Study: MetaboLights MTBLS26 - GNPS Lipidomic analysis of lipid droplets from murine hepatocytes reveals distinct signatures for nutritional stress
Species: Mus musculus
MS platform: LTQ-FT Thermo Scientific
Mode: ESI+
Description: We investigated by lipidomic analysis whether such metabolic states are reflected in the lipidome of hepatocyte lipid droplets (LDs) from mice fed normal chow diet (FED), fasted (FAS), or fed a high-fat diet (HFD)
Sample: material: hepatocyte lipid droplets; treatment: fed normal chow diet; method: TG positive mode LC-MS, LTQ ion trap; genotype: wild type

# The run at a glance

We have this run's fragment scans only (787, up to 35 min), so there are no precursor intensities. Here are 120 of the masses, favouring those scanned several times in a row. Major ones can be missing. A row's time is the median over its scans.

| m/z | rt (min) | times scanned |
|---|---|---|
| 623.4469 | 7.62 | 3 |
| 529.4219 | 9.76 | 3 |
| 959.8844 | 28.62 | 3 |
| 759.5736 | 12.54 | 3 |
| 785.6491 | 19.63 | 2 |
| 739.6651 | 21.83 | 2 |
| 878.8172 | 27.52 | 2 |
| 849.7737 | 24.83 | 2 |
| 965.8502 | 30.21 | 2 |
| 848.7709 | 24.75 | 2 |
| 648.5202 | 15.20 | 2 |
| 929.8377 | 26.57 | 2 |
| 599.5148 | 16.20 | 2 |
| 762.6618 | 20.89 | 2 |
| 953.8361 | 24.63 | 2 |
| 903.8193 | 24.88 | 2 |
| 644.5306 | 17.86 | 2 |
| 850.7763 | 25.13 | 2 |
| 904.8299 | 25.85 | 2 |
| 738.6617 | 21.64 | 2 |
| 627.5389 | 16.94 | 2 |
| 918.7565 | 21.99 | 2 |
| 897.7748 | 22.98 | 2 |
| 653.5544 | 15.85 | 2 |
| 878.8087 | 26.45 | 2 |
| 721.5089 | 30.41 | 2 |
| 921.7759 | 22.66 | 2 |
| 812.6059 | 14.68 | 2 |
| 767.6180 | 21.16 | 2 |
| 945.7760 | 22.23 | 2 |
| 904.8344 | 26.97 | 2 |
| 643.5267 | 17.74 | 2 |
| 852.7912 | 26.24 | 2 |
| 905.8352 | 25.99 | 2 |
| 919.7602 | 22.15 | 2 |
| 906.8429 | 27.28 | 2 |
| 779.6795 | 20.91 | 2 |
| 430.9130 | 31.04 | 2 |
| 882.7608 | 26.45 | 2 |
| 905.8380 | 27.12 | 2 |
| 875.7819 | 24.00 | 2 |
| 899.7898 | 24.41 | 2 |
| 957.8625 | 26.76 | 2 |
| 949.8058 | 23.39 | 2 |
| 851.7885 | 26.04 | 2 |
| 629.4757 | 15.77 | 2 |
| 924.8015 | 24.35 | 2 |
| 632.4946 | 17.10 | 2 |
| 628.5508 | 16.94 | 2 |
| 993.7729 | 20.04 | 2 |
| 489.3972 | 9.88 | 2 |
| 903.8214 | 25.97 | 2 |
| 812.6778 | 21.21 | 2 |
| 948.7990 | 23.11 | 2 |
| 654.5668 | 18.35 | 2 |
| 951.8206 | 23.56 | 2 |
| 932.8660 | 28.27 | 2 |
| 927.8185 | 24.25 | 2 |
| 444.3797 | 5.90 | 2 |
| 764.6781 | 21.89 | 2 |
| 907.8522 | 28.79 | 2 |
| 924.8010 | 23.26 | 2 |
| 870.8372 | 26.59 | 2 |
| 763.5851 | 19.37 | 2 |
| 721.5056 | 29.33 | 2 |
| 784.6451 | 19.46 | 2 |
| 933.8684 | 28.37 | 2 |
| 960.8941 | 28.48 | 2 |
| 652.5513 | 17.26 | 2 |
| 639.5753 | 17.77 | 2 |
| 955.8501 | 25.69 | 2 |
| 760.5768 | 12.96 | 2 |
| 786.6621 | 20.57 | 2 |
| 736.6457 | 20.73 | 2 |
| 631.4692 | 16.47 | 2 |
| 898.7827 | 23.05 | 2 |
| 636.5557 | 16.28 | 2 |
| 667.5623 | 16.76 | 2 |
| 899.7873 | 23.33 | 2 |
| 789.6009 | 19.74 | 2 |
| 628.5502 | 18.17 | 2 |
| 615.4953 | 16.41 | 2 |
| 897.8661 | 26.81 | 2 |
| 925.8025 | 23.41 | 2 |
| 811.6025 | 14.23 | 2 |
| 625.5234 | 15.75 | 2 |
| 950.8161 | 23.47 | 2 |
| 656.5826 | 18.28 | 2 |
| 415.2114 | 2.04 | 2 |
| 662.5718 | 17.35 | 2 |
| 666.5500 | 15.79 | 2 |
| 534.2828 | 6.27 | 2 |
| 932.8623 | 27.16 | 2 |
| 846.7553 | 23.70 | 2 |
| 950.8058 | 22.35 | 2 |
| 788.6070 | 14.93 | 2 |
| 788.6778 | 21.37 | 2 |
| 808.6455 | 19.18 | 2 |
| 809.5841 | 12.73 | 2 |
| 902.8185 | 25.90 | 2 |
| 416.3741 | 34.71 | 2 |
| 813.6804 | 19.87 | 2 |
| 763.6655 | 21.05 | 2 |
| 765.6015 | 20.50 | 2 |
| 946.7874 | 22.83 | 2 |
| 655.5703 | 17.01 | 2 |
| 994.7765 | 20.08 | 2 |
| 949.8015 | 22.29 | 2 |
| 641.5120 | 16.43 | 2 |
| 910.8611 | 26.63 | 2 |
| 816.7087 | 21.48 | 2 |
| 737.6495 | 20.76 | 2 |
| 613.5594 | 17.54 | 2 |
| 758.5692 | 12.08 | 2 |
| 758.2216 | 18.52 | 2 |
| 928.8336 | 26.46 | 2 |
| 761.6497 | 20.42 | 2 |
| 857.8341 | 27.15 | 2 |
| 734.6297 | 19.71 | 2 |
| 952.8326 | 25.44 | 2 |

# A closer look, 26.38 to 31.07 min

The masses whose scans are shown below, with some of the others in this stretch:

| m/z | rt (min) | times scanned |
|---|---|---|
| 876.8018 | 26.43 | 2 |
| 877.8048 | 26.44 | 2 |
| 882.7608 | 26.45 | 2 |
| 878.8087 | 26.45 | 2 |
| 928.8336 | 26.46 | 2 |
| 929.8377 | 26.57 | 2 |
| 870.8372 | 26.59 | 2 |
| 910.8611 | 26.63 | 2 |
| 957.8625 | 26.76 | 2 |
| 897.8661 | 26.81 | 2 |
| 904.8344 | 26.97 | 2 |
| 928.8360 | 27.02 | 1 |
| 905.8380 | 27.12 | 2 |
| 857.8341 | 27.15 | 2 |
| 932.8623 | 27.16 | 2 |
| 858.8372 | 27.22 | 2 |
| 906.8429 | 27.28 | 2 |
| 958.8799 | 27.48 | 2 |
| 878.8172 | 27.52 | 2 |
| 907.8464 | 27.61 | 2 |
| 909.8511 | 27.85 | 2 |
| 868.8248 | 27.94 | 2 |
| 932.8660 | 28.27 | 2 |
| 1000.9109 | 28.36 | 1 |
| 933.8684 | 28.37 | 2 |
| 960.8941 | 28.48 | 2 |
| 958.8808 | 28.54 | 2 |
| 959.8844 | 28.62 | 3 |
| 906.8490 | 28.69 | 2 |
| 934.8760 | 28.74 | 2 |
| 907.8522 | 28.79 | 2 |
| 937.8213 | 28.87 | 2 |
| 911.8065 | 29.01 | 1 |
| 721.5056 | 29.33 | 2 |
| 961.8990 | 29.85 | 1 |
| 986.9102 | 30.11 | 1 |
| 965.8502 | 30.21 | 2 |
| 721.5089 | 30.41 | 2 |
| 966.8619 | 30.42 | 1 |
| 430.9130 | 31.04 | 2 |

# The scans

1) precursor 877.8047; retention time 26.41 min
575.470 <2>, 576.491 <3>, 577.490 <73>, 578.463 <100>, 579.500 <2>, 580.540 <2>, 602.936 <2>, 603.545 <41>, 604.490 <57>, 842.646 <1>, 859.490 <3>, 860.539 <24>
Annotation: Best ion formula, uncertain: C55H106NO6+. The selected precursor is its M+1 isotope peak.

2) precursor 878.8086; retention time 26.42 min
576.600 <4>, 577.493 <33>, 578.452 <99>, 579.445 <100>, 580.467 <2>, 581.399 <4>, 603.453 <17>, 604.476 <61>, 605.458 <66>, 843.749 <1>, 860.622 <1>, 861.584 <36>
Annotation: Best ion formula, uncertain: C55H108NO6+. A better scan would help confirm this. Much of the strong signal is not assigned to this ion.

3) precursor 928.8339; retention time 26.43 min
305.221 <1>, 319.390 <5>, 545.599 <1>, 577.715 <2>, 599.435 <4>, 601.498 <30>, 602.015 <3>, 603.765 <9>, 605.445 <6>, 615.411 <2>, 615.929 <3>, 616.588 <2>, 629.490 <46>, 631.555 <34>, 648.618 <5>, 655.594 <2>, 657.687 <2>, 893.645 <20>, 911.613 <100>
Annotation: Best ion formula, uncertain: C59H110NO6+. Much of the strong signal is not assigned to this ion.

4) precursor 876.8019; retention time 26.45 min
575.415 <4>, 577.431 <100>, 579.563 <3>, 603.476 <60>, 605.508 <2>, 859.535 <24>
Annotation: Best ion formula, uncertain: C55H106NO6+. A better scan would help confirm this. Much of the strong signal is not assigned to this ion.

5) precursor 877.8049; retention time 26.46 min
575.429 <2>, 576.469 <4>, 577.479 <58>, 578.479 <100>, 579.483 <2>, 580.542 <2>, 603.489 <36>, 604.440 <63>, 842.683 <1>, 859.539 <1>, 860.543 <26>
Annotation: Best ion formula, uncertain: C55H106NO6+. The selected precursor is its M+1 isotope peak.

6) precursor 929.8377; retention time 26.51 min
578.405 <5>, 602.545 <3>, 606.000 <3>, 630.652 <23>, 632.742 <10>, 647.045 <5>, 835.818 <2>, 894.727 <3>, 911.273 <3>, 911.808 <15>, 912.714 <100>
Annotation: Composition C59H110NO6+; not identified further. The selected precursor is its M+1 isotope peak.

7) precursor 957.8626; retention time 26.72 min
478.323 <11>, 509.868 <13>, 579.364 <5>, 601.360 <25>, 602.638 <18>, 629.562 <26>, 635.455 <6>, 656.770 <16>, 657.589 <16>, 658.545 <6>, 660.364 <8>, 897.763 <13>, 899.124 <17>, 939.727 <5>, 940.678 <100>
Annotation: Best ion formula, uncertain: C61H114NO6+. The selected precursor is its M+1 isotope peak.

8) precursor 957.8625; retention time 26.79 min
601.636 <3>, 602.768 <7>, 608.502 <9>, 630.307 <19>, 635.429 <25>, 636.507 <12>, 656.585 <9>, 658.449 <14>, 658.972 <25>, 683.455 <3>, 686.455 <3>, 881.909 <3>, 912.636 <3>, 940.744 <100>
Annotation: Best ion formula, uncertain: C61H114NO6+. The selected precursor is its M+1 isotope peak.

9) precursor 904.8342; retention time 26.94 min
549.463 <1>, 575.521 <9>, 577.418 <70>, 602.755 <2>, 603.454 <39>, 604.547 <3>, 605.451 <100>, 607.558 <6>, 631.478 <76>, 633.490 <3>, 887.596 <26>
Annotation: Composition C57H110NO6+; not identified further. A better scan would help confirm this. Much of the strong signal is not assigned to this ion.

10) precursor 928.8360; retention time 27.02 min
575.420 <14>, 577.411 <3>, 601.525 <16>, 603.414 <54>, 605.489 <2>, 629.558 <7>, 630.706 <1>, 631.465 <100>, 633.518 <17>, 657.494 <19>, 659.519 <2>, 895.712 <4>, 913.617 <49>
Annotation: Best ion formula, uncertain: C59H110NO6+. Much of the strong signal is not assigned to this ion.

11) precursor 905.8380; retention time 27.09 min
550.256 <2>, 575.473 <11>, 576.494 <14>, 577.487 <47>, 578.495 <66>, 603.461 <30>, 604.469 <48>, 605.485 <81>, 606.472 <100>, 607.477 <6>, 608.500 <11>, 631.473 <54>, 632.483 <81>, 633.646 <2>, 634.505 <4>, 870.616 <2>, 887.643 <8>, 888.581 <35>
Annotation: Best ion formula, uncertain: C57H110NO6+. The selected precursor is its M+1 isotope peak.

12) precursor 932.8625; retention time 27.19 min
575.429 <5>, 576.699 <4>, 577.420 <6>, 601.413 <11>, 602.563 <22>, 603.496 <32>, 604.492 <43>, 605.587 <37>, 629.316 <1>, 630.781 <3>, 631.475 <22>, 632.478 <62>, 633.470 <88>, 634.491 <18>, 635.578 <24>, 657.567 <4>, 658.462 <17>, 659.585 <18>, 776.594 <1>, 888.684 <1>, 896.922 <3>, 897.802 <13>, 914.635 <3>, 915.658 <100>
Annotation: Best ion formula, uncertain: C59H114NO6+. A better scan would help confirm this. Much of the strong signal is not assigned to this ion.

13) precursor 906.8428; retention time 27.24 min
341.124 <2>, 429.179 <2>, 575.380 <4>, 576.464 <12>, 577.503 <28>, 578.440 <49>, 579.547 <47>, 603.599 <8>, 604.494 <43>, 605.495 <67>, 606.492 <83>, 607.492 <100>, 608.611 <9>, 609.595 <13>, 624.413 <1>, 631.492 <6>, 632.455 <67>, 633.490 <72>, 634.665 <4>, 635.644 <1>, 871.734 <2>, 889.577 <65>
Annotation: Composition C57H112NO6+; not identified further. A better scan would help confirm this. Much of the strong signal is not assigned to this ion.

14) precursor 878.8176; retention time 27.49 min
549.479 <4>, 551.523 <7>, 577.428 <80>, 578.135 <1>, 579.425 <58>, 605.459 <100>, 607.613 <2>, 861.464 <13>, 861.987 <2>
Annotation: Best ion formula, uncertain: C55H108NO6+. A better scan would help confirm this. Much of the strong signal is not assigned to this ion.

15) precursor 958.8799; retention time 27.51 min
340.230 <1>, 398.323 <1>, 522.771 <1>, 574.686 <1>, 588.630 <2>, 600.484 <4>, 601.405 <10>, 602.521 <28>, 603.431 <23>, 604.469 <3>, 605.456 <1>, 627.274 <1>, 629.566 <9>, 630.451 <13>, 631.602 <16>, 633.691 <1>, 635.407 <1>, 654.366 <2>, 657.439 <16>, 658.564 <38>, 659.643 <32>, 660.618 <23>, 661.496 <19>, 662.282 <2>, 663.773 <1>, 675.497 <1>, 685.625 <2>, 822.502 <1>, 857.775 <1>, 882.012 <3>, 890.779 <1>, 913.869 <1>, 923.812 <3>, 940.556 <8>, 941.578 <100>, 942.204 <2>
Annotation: Best ion formula, uncertain: C61H116NO6+. Much of the strong signal is not assigned to this ion.

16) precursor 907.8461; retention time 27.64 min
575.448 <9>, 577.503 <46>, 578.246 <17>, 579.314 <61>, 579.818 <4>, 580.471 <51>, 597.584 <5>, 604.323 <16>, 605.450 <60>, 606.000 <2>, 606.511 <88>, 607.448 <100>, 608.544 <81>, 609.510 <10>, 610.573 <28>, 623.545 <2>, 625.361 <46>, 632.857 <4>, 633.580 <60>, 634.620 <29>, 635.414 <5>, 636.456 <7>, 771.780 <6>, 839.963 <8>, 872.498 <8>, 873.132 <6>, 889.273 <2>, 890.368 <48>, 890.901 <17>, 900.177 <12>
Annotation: Best ion formula, uncertain: C57H112NO6+. The selected precursor is its M+1 isotope peak.

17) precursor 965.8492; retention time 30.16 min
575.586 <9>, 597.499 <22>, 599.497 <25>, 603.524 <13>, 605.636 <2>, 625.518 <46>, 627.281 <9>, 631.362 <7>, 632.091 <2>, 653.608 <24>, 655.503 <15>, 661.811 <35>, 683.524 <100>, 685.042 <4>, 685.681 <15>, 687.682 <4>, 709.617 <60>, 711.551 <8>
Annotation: C63H113O6+; most likely C63H112O6 as [M+H]+. No structure assigned.
Peak assignments: m/z 625.518 C41H69O4+; m/z 653.608 C41H81O5+; m/z 683.524 C43H71O6+; m/z 685.681 C47H89O2+; m/z 709.617 C47H81O4+; m/z 711.551 C45H75O6+

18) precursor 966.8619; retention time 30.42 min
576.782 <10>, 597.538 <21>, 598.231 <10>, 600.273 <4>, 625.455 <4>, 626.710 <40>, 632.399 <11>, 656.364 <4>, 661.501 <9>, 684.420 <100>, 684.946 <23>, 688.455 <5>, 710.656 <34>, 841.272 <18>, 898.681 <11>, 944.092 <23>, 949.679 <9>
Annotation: Best ion formula, uncertain: C63H113O6+. The selected precursor is its M+1 isotope peak.

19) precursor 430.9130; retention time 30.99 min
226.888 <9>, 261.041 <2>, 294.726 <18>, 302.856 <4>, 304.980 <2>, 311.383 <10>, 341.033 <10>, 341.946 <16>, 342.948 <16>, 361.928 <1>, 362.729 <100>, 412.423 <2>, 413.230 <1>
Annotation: Reads as salt cluster ion.

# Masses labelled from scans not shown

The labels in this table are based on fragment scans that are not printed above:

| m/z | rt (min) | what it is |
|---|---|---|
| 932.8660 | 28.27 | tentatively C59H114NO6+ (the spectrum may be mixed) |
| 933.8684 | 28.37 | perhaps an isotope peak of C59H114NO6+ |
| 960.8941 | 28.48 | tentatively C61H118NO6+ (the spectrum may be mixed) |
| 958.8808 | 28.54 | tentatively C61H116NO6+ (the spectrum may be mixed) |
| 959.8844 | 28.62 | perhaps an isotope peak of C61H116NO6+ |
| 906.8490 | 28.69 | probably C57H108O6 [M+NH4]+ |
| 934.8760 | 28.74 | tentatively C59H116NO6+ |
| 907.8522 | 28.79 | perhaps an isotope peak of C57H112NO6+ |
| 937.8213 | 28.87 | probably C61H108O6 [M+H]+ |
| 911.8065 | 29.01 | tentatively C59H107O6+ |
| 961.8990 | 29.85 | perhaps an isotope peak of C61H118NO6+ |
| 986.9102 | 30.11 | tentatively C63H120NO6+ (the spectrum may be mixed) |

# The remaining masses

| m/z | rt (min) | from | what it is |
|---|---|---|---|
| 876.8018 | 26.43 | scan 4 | tentatively C55H106NO6+ (the spectrum may be mixed) |
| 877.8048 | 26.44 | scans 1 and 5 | perhaps an isotope peak of C55H106NO6+ |
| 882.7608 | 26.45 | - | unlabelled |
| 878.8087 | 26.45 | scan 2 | tentatively C55H108NO6+ (the spectrum may be mixed) |
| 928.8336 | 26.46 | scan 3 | tentatively C59H110NO6+ (the spectrum may be mixed) |
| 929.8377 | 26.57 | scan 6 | perhaps an isotope peak of C59H110NO6+ |
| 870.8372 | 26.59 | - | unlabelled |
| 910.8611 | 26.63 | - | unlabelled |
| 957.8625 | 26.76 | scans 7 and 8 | perhaps an isotope peak of C61H114NO6+ |
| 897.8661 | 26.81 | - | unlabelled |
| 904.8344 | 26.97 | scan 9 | probably C57H110NO6+ (the spectrum may be mixed) |
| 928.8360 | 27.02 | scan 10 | tentatively C59H110NO6+ (the spectrum may be mixed) |
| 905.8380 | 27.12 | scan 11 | perhaps an isotope peak of C57H110NO6+ |
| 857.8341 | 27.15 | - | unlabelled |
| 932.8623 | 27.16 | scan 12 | tentatively C59H114NO6+ (the spectrum may be mixed) |
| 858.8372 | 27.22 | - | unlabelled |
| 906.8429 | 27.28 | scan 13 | probably C57H112NO6+ (the spectrum may be mixed) |
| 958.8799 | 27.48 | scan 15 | tentatively C61H116NO6+ (the spectrum may be mixed) |
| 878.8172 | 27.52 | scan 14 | tentatively C55H108NO6+ (the spectrum may be mixed) |
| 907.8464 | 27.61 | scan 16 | perhaps an isotope peak of C57H112NO6+ |
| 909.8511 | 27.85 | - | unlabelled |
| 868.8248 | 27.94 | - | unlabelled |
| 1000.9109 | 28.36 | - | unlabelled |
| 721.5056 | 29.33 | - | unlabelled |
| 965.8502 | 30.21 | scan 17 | probably C63H112O6 [M+H]+ |
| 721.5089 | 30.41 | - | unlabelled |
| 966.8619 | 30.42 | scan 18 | perhaps an isotope peak of C63H113O6+ |
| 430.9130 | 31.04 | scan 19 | probably a salt cluster ion |